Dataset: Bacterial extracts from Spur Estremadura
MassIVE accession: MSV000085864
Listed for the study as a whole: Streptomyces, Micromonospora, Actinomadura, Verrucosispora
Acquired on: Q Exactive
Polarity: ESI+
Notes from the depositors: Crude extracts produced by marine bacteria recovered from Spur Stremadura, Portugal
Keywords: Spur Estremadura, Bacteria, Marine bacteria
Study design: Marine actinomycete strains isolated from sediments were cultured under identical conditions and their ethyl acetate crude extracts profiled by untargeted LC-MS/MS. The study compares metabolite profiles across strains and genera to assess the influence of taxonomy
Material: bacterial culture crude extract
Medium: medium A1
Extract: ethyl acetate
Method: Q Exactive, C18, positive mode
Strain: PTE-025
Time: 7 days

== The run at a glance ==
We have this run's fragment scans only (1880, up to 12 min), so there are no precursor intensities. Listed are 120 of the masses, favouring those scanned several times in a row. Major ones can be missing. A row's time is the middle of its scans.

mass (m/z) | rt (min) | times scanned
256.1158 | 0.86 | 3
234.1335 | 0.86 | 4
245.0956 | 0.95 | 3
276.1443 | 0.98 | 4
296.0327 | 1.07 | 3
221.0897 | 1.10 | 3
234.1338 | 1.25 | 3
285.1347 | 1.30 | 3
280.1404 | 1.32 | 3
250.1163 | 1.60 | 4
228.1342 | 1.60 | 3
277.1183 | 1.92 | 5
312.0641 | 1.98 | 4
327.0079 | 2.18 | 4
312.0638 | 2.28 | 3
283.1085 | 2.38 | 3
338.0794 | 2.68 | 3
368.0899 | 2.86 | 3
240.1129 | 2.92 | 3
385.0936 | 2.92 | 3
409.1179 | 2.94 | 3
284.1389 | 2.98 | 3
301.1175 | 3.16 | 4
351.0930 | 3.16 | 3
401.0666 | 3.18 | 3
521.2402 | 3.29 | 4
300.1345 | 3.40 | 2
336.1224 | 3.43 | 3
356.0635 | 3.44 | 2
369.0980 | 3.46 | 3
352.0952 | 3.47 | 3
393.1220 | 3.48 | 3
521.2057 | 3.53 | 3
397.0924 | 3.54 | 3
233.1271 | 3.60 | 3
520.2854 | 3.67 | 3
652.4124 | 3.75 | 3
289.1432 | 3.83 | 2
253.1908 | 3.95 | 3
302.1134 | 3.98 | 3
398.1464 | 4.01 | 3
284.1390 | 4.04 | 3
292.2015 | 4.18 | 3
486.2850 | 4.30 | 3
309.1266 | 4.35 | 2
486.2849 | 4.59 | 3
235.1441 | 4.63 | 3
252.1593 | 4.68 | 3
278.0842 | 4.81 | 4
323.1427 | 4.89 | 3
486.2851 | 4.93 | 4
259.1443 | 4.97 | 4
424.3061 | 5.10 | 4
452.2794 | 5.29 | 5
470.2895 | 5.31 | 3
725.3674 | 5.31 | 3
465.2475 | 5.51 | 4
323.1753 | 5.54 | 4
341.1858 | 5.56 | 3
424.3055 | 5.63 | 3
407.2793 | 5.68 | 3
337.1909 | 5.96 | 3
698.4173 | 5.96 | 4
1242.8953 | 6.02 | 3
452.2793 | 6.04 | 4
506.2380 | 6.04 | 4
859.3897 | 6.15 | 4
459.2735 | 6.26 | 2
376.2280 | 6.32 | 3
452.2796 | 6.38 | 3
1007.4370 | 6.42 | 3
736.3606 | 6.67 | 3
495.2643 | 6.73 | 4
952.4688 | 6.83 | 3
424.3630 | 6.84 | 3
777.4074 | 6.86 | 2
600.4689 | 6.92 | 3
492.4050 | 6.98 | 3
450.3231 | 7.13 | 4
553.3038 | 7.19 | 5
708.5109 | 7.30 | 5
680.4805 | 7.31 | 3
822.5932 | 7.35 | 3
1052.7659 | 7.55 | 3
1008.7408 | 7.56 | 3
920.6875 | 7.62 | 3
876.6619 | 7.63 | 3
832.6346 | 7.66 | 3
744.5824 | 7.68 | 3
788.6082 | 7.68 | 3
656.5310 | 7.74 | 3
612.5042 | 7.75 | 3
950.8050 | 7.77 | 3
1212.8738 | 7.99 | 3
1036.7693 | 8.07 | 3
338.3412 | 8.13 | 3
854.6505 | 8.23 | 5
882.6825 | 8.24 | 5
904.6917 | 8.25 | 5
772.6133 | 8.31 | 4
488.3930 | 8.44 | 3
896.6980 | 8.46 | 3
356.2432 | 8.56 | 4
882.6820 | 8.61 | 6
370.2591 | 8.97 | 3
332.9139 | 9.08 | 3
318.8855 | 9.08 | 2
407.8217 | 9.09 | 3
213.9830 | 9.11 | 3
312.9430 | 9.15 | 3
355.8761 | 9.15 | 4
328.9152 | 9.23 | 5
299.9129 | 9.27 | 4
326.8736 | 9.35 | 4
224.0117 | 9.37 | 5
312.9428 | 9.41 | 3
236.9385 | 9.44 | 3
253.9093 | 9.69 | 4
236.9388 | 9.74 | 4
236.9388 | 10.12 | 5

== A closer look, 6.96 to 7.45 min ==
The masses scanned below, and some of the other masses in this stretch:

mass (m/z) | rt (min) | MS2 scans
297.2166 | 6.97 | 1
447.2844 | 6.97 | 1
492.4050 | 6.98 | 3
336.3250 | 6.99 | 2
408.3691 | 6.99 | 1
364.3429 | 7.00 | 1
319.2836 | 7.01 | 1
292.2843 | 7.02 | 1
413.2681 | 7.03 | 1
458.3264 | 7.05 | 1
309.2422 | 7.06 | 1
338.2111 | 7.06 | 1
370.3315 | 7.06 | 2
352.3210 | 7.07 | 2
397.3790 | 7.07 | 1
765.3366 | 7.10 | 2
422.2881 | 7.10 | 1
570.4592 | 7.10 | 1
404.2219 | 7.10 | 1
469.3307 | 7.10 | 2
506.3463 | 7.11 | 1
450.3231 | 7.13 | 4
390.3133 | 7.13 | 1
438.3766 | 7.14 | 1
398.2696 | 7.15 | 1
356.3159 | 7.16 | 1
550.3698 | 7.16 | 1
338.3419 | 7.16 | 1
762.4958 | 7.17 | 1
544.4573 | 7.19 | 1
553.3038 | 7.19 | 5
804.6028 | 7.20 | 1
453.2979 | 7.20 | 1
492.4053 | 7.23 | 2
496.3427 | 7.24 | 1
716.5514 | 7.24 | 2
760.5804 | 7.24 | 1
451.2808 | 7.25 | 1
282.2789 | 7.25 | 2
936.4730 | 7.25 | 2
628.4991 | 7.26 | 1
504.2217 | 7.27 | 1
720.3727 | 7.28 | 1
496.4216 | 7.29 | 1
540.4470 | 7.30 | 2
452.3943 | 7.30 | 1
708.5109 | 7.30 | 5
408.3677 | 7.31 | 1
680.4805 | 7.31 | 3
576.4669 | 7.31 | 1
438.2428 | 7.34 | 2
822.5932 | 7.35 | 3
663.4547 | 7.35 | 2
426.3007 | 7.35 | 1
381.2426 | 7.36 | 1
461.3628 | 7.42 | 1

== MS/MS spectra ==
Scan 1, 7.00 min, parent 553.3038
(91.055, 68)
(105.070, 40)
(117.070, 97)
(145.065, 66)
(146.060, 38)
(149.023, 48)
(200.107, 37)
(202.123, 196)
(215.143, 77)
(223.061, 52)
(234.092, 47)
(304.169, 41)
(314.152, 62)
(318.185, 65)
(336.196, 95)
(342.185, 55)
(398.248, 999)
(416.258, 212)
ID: By mass alone: 117.070 C9H9+, 91.055 C7H7+. No confident formula. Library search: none.

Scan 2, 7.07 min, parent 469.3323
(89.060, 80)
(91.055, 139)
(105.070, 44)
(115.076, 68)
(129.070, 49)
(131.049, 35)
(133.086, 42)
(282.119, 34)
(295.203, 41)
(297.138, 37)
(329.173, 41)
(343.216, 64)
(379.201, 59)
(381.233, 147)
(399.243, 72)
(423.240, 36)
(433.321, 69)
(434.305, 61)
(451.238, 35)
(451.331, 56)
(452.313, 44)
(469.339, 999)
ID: By mass alone: 133.086 C6H13O3+, 129.070 C10H9+, 105.070 C8H9+, 91.055 C7H7+, 89.060 C4H9O2+. Possible markers: 133.086 (polyethylene glycol unit), 91.055 (benzyl or tropylium), 89.060 (polyethylene glycol unit). No confident formula. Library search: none.

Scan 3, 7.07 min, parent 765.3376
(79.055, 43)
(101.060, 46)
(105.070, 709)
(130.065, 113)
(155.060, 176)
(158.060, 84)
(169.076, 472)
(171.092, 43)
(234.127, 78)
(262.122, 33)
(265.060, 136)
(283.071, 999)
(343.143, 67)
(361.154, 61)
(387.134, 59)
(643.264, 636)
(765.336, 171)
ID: By mass alone: 130.065 C9H8N+, 105.070 C8H9+. No confident formula. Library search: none.

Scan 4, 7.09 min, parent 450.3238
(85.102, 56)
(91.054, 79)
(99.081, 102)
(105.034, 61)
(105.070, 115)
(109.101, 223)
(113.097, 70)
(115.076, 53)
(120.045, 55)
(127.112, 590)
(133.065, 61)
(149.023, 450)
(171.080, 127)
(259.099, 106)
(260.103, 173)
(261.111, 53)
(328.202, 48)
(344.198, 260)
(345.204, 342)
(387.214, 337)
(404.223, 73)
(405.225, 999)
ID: Ion formula probably C26H44NO5+. This scan alone may not settle the call. Some main peaks are unassigned, so the spectrum may be mixed.

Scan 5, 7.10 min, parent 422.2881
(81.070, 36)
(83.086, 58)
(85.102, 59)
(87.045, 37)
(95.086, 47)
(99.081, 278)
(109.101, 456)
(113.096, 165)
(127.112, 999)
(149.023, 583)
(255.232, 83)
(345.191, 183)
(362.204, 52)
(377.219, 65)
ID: Ion formula probably C24H40NO5+.
Annotated peaks: 255.232 C16H31O2+ | 149.023 C8H5O3+ | 127.112 C8H15O+ | 113.096 C7H13O+ | 109.101 C8H13+ | 99.081 C6H11O+ | 95.086 C7H11+ | 85.102 C6H13+ | 83.086 C6H11+

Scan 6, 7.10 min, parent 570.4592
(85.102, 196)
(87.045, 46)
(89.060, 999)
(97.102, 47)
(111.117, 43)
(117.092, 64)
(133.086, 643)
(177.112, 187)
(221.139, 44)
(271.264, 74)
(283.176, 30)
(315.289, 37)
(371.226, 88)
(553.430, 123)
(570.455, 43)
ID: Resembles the [M+NH4]+ spectrum of Polidocanol (CCCCCCCCCCCCOCCOCCOCCOCCOCCOCCOCCOCCOCCO, m/z 600.4681); the precursor differs by -CH2O. Ion C29H64NO9+, neutral C29H60O9. Treat the relationship as a lead only.
Annotated peaks: 570.455 C29H64NO9+ (precursor) | 553.430 C29H61O9+ (loss of NH3) | 283.176 C12H27O7+ | 271.264 C17H35O2+ | 221.139 C10H21O5+ | 177.112 C8H17O4+ | 133.086 C6H13O3+ | 117.092 C6H13O2+ | 111.117 C8H15+ | 97.102 C7H13+ | 89.060 C4H9O2+ | 87.045 C4H7O2+ | 85.102 C6H13+

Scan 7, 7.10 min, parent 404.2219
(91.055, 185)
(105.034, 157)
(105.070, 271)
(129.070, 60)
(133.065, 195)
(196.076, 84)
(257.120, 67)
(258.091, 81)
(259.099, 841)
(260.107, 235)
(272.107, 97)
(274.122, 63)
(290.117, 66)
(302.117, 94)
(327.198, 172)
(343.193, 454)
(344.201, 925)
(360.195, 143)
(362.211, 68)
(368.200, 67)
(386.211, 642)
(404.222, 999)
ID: Ion formula C26H30NO3+; adduct and structure open.
Annotated peaks: 404.222 C26H30NO3+ (precursor) | 386.211 C26H28NO2+ (loss of H2O) | 368.200 C26H26NO+ (loss of 2 H2O) | 362.211 C24H28NO2+ (loss of C2H2O) | 360.195 C24H26NO2+ (loss of C2H4O) | 344.201 C24H26NO+ (loss of C2H4O2) | 343.193 C24H25NO+• | 327.198 C21H27O3+ (loss of C5H3N) | 302.117 C20H16NO2+ | 290.117 C19H16NO2+ | 274.122 C19H16NO+ | 272.107 C19H14NO+ | 260.107 C18H14NO+ | 259.099 C18H13NO+• | 258.091 C18H12NO+ | 196.076 C13H10NO+ | 133.065 C9H9O+ | 129.070 C10H9+ | 105.070 C8H9+ | 105.034 C7H5O+ | 91.055 C7H7+

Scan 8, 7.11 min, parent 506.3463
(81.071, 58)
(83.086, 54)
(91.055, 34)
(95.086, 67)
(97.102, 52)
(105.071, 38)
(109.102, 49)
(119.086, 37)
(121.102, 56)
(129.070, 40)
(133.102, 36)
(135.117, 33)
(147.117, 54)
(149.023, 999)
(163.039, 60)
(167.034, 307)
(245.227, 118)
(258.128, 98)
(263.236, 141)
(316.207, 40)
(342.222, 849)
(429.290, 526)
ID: Ion formula probably C29H48NO6+.
Annotated peaks: 429.290 C26H39NO4+• | 263.236 C18H31O+ | 258.128 C19H16N+ | 245.227 C18H29+ | 167.034 C8H7O4+ | 163.039 C9H7O3+ | 149.023 C8H5O3+ | 147.117 C11H15+ | 129.070 C10H9+ | 121.102 C9H13+ | 109.102 C8H13+ | 97.102 C7H13+ | 95.086 C7H11+ | 83.086 C6H11+ | 81.071 C6H9+

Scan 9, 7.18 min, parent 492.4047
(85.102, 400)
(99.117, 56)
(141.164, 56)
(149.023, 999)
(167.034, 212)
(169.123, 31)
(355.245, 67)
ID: Ion C30H54NO4+, likely [M+NH4]+ of C30H50O4; structure open. Likely class: Benzene and substituted derivatives.
Candidates for C30H50O4 [M+NH4]+, with the chance of each: Diundecyl phthalate, CCCCCCCCCCCOC(=O)c1ccccc1C(=O)OCCCCCCCCCCC (4%) | bis(9-methyldecyl) benzene-1,4-dicarboxylate, CC(C)CCCCCCCCOC(=O)c1ccc(C(=O)OCCCCCCCCC(C)C)cc1 (3%) | CCCCCCCCCCCCOC(=O)c1ccc(C(=O)OCCCCCCCCCC)cc1 (in silico) (3%) | not listed (90%)
Annotated peaks: 167.034 C8H7O4+ | 149.023 C8H5O3+ | 141.164 C10H21+ | 99.117 C7H15+ | 85.102 C6H13+

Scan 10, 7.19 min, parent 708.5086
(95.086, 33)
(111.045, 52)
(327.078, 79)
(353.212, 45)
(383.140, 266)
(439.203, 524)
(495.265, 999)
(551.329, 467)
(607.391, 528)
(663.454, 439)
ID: Precursor loses C2H7N to 663.454. By mass alone: 111.045 C6H7O2+. No confident formula. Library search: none.

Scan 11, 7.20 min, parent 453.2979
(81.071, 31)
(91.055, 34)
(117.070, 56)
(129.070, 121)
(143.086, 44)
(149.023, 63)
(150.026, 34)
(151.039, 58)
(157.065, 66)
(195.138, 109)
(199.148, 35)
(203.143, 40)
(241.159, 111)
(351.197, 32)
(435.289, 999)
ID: Precursor loses H2O to 435.289. Formula candidates: C29H41O4+ 0.74; C27H42NaO4+ 0.22. Under C29H41O4+: peaks explained: 435.289 C29H39O3+, 241.159 C17H21O+, 195.138 C12H19O2+, 157.065 C11H9O+, 151.039 C8H7O3+, 149.023 C8H5O3+, 143.086 C11H11+, 129.070 C10H9+, 117.070 C9H9+. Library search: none. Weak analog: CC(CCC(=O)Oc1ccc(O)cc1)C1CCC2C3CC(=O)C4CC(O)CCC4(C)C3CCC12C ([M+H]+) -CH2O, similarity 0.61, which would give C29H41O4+.

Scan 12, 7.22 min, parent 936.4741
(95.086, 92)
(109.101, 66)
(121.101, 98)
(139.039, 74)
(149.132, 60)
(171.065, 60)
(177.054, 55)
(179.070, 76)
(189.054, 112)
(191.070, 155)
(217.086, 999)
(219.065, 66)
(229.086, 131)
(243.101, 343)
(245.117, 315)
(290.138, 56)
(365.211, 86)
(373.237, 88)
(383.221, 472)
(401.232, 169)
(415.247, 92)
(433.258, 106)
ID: By mass alone: 149.132 C11H17+, 121.101 C9H13+, 109.101 C8H13+, 95.086 C7H11+. No confident formula. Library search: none.

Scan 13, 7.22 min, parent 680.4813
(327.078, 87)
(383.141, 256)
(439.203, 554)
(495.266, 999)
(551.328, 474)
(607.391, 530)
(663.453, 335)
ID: [M+NH4]+ of C42H63O4P, probably Tris(2,4-di-tert-butylphenyl)phosphate, CC(C)(C)c1ccc(OP(=O)(Oc2ccc(C(C)(C)C)cc2C(C)(C)C)Oc2ccc(C(C)(C)C)cc2C(C)(C)C)c(C(C)(C)C)c1. Likely class: Organic phosphoric acids and derivatives.
Candidates for C42H63O4P [M+NH4]+, with the chance of each: Tris(2,4-di-tert-butylphenyl)phosphate, CC(C)(C)c1ccc(OP(=O)(Oc2ccc(C(C)(C)C)cc2C(C)(C)C)Oc2ccc(C(C)(C)C)cc2C(C)(C)C)c(C(C)(C)C)c1 (75%) | not listed (25%)
Annotated peaks: 663.453 C42H64O4P+ (loss of NH3) | 607.391 C38H56O4P+ (loss of C4H11N) | 551.328 C34H48O4P+ | 495.266 C30H40O4P+ | 439.203 C26H32O4P+ | 383.141 C22H24O4P+ | 327.078 C18H16O4P+

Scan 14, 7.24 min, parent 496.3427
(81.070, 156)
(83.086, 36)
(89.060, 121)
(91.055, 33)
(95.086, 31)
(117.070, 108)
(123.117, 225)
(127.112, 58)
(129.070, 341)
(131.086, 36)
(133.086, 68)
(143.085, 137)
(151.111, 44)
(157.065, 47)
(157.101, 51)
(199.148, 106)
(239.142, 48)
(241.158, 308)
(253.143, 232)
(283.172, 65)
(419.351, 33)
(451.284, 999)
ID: Ion formula probably C31H46NO4+. The call may need more than this one scan.
Annotated peaks: 451.284 C29H39O4+ (loss of C2H7N) | 253.143 C14H21O4+ | 241.158 C17H21O+ | 199.148 C15H19+ | 157.101 C12H13+ | 157.065 C11H9O+ | 151.111 C10H15O+ | 143.085 C11H11+ | 129.070 C10H9+ | 127.112 C8H15O+ | 123.117 C9H15+ | 117.070 C9H9+ | 81.070 C6H9+

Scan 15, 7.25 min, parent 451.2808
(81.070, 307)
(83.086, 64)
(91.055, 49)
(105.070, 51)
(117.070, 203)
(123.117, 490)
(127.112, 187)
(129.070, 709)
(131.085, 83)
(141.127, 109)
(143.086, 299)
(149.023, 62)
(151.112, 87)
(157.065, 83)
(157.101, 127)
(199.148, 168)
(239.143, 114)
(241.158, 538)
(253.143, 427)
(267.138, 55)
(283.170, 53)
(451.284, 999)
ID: By mass alone: 157.101 C12H13+, 143.086 C11H11+, 131.085 C10H11+, 129.070 C10H9+, 123.117 C9H15+, 117.070 C9H9+, 105.070 C8H9+, 91.055 C7H7+, 83.086 C6H11+, 81.070 C6H9+. Formula candidates: C24H39N2O6+ 0.35. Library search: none.

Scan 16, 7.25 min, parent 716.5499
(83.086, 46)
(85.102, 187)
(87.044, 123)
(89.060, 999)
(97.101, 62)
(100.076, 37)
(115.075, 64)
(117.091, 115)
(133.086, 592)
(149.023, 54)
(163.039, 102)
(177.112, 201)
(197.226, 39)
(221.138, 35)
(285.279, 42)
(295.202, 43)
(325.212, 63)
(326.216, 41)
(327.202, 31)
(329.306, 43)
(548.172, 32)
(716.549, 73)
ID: [M+NH4]+ of C36H74O12; a weak lead is CCCCCCCCCCCCCCOCCOCCOCCOCCOCCOCCOCCOCCOCCOCCOCCO or something close to it. Likely class: Organooxygen compounds.
Annotated peaks: 716.549 C36H78NO12+ (precursor) | 329.306 C20H41O3+ | 285.279 C18H37O2+ | 177.112 C8H17O4+ | 163.039 C9H7O3+ | 149.023 C8H5O3+ | 133.086 C6H13O3+ | 117.091 C6H13O2+ | 115.075 C6H11O2+ | 97.101 C7H13+ | 89.060 C4H9O2+ | 87.044 C4H7O2+ | 85.102 C6H13+ | 83.086 C6H11+

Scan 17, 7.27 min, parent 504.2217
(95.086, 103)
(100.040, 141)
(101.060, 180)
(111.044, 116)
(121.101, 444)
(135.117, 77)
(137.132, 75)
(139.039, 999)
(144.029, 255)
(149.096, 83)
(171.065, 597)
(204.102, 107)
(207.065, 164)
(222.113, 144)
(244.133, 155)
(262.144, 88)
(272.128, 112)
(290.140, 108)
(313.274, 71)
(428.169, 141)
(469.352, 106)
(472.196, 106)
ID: Ion formula probably C26H34NO9+.
Candidates for C26H33NO9 [M+H]+, with the chance of each: Antibiotic BU-2313 B, COC(=O)C1C(C)OC2(C)CC(=O)C3OC12OC(C(C)C=C(C)C=CC(O)=C1C(=O)CNC1=O)C3C (17%) | COC(=O)C1C(C)OC2C(C)C(=O)C3OC21OC(C(C)C=C(C)C=CC(O)=C1C(=O)CNC1=O)C3C (15%) | COC(=O)C(C)C1OC12CC(=O)C1OC2(C)OC(C(C)C=C(C)C=CC(=O)C2=C(O)NCC2=O)C1C (5%) | not listed (63%)
Annotated peaks: 472.196 C25H30NO8+ (loss of CH4O) | 428.169 C23H26NO7+ (loss of C3H8O2) | 290.140 C16H20NO4+ | 272.128 C16H18NO3+ | 262.144 C15H20NO3+ | 244.133 C15H18NO2+ | 222.113 C12H16NO3+ | 207.065 C11H11O4+ | 204.102 C12H14NO2+ | 171.065 C8H11O4+ | 149.096 C10H13O+ | 144.029 C5H6NO4+ | 139.039 C7H7O3+ | 137.132 C10H17+ | 135.117 C10H15+ | 121.101 C9H13+ | 111.044 C6H7O2+ | 101.060 C5H9O2+ | 100.040 C4H6NO2+ | 95.086 C7H11+

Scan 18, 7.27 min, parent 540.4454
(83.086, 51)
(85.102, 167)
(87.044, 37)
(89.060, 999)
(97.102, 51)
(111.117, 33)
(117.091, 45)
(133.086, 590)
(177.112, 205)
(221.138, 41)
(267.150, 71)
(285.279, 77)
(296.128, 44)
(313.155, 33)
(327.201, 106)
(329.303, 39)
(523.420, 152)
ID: [M+NH4]+ of C28H58O8; a weak lead is CCCCCCCCCCCCCCOCCOCCOCCOCCOCCOCCOCCO or something close to it. Likely class: Organooxygen compounds.
Annotated peaks: 523.420 C28H59O8+ (loss of NH3) | 327.201 C14H31O8+ | 285.279 C18H37O2+ | 117.091 C6H13O2+ | 97.102 C7H13+ | 85.102 C6H13+ | 83.086 C6H11+

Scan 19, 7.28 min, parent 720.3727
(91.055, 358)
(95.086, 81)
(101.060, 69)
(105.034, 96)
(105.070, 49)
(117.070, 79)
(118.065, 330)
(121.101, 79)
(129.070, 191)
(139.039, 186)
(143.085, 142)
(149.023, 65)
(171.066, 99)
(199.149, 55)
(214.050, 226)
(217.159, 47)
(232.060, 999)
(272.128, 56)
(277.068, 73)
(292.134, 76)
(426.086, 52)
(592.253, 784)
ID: By mass alone: 143.085 C11H11+, 129.070 C10H9+, 121.101 C9H13+, 118.065 C8H8N+, 117.070 C9H9+, 101.060 C5H9O2+, 95.086 C7H11+, 91.055 C7H7+. Possible markers: 91.055 (benzyl or tropylium). Formula candidates: C41H54NO10+ 0.19. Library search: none.

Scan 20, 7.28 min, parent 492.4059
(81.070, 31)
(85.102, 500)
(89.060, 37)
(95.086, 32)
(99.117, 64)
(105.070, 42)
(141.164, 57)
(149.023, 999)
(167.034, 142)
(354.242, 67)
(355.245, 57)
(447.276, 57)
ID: Ion C30H54NO4+, likely [M+NH4]+ of C30H50O4; structure open. Likely class: Benzene and substituted derivatives.
Candidates for C30H50O4 [M+NH4]+, with the chance of each: Diundecyl phthalate, CCCCCCCCCCCOC(=O)c1ccccc1C(=O)OCCCCCCCCCCC (4%) | bis(9-methyldecyl) benzene-1,4-dicarboxylate, CC(C)CCCCCCCCOC(=O)c1ccc(C(=O)OCCCCCCCCC(C)C)cc1 (3%) | CCCCCCCCCCCCOC(=O)c1ccc(C(=O)OCCCCCCCCCC)cc1 (in silico) (3%) | not listed (90%)
Annotated peaks: 167.034 C8H7O4+ | 149.023 C8H5O3+ | 141.164 C10H21+ | 105.070 C8H9+ | 99.117 C7H15+ | 85.102 C6H13+

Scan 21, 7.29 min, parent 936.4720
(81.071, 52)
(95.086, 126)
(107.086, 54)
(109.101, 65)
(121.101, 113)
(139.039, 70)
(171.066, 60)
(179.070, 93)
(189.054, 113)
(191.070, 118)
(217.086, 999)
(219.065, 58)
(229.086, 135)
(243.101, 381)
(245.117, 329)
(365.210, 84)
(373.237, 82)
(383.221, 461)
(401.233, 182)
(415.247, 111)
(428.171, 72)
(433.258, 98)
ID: By mass alone: 121.101 C9H13+, 109.101 C8H13+, 107.086 C8H11+, 95.086 C7H11+, 81.071 C6H9+. No confident formula. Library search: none.

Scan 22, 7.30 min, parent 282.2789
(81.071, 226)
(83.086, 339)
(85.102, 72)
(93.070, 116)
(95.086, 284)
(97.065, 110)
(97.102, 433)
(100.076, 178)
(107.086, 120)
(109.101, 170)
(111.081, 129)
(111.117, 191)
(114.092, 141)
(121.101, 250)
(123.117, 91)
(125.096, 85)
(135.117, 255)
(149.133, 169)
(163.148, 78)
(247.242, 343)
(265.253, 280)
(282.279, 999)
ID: Ion formula C18H36NO+; adduct and structure open. Likely class: Fatty Acyls. May be an in-source fragment.
Annotated peaks: 282.279 C18H36NO+ (precursor) | 265.253 C18H33O+ (loss of NH3) | 247.242 C18H31+ (loss of H2O + NH3) | 149.133 C11H17+ | 135.117 C10H15+ | 125.096 C8H13O+ | 123.117 C9H15+ | 121.101 C9H13+ | 114.092 C6H12NO+ | 111.117 C8H15+ | 111.081 C7H11O+ | 109.101 C8H13+ | 107.086 C8H11+ | 100.076 C5H10NO+ | 97.102 C7H13+ | 97.065 C6H9O+ | 95.086 C7H11+ | 93.070 C7H9+ | 85.102 C6H13+ | 83.086 C6H11+ | 81.071 C6H9+

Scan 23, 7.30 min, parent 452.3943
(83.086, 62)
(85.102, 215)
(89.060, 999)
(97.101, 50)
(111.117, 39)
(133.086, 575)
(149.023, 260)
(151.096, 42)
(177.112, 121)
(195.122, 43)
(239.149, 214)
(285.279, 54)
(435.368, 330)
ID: [M+NH4]+ of C24H50O6; a weak lead is CCCCCCCCCCCCCCOCCOCCOCCOCCOCCO or something close to it. Likely class: Organooxygen compounds.
Candidates for C24H50O6 [M+NH4]+, with the chance of each: CCCCCCCCCCCCCCOCCOCCOCCOCCOCCO (32%) | not listed (68%)
Annotated peaks: 435.368 C24H51O6+ (loss of NH3) | 239.149 C10H23O6+ | 195.122 C8H19O5+ | 151.096 C6H15O4+ | 97.101 C7H13+ | 85.102 C6H13+ | 83.086 C6H11+

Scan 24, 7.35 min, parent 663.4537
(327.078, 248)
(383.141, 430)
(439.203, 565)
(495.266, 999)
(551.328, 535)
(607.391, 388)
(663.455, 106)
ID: Elutes with scan 13, and together they fit one molecule, C42H63O4P, as [M+NH4]+ there and [M+H]+ here. Neutral formula C42H63O4P ([M+H]+); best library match Tris(2,4-di-tert-butylphenyl)phosphate, SMILES CC(C)(C)c1ccc(OP(=O)(Oc2ccc(C(C)(C)C)cc2C(C)(C)C)Oc2ccc(C(C)(C)C)cc2C(C)(C)C)c(C(C)(C)C)c1. Class: Organic acids and derivatives / Organic phosphoric acids and derivatives.
Annotated peaks: 663.455 C42H64O4P+ (precursor) | 607.391 C38H56O4P+ (loss of C4H8) | 551.328 C34H48O4P+ | 495.266 C30H40O4P+ | 439.203 C26H32O4P+ | 383.141 C22H24O4P+

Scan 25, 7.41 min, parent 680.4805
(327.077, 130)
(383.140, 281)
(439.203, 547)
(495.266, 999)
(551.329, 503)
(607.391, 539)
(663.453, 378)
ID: [M+NH4]+ of C42H63O4P, probably Tris(2,4-di-tert-butylphenyl)phosphate, CC(C)(C)c1ccc(OP(=O)(Oc2ccc(C(C)(C)C)cc2C(C)(C)C)Oc2ccc(C(C)(C)C)cc2C(C)(C)C)c(C(C)(C)C)c1. Likely class: Organic phosphoric acids and derivatives.
Candidates for C42H63O4P [M+NH4]+, with the chance of each: Tris(2,4-di-tert-butylphenyl)phosphate, CC(C)(C)c1ccc(OP(=O)(Oc2ccc(C(C)(C)C)cc2C(C)(C)C)Oc2ccc(C(C)(C)C)cc2C(C)(C)C)c(C(C)(C)C)c1 (76%) | not listed (24%)
Annotated peaks: 663.453 C42H64O4P+ (loss of NH3) | 607.391 C38H56O4P+ (loss of C4H11N) | 551.329 C34H48O4P+ | 495.266 C30H40O4P+ | 439.203 C26H32O4P+ | 383.140 C22H24O4P+ | 327.077 C18H16O4P+

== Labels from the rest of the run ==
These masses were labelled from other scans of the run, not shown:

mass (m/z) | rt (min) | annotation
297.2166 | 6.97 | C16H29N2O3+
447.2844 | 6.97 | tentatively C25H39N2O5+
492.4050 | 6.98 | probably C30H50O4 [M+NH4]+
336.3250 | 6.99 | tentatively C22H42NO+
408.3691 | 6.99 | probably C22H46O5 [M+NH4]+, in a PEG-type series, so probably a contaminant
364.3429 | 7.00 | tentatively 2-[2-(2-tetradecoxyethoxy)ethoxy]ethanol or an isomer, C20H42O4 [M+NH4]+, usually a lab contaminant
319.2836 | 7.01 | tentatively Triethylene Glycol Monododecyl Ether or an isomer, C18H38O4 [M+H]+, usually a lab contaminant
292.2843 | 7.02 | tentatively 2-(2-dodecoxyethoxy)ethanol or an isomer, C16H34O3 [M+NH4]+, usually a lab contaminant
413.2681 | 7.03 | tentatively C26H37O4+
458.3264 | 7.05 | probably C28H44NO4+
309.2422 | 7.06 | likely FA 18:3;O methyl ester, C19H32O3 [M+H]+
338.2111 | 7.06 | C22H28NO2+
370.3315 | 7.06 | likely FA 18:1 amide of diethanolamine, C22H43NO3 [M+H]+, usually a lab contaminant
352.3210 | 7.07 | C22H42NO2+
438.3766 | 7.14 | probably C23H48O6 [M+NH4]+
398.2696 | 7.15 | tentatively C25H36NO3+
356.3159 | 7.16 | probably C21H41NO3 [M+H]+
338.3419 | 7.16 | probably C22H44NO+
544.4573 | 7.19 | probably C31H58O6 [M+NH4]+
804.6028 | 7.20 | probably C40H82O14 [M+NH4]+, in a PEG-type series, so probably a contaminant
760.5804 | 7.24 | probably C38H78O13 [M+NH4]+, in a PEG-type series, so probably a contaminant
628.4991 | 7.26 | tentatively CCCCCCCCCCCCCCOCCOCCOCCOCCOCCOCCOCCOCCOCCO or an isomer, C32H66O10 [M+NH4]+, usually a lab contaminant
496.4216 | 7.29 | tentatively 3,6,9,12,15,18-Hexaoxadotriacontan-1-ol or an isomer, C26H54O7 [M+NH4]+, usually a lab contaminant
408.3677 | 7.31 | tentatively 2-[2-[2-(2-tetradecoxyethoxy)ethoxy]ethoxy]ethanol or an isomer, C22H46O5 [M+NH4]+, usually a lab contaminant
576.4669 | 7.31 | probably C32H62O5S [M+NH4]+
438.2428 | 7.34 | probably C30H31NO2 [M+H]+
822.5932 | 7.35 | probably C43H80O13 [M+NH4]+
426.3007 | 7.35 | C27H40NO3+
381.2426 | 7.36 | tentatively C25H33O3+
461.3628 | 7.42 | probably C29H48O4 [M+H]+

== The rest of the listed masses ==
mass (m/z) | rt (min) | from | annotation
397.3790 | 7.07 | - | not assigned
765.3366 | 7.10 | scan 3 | not assigned
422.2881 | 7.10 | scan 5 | tentatively C24H40NO5+
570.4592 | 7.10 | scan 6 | probably C29H60O9 [M+NH4]+
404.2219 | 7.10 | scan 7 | C26H30NO3+
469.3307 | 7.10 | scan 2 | not assigned
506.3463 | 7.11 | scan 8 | tentatively C29H48NO6+
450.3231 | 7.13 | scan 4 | tentatively C26H44NO5+ (the spectrum may be mixed)
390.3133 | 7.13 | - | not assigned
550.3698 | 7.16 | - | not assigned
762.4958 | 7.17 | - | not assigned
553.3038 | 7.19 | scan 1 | not assigned
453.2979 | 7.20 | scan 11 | not assigned
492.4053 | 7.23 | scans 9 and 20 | probably C30H50O4 [M+NH4]+
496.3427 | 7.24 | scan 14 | tentatively C31H46NO4+
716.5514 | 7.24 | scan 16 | tentatively CCCCCCCCCCCCCCOCCOCCOCCOCCOCCOCCOCCOCCOCCOCCOCCO or an isomer, C36H74O12 [M+NH4]+, usually a lab contaminant
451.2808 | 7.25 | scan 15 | not assigned
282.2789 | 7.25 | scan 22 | C18H36NO+
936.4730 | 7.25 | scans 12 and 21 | not assigned
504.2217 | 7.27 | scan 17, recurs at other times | tentatively C26H34NO9+ (perhaps background, or a peak's tail)
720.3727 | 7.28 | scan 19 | not assigned
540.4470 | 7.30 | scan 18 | tentatively CCCCCCCCCCCCCCOCCOCCOCCOCCOCCOCCOCCO or an isomer, C28H58O8 [M+NH4]+, usually a lab contaminant
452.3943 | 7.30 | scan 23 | tentatively CCCCCCCCCCCCCCOCCOCCOCCOCCOCCO or an isomer, C24H50O6 [M+NH4]+, usually a lab contaminant
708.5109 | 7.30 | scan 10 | not assigned
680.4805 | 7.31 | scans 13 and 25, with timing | probably [M+NH4]+ of the molecule that gives 663.4547 (putatively Tris(2,4-di-tert-butylphenyl)phosphate), usually a lab contaminant
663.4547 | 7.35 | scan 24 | putatively Tris(2,4-di-tert-butylphenyl)phosphate, C42H63O4P [M+H]+, usually a lab contaminant

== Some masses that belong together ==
- At 7.35 min, 2 masses probably come from one molecule, putatively Tris(2,4-di-tert-butylphenyl)phosphate (C42H63O4P), usually a lab contaminant: 663.4547 [M+H]+ and 680.4805 [M+NH4]+.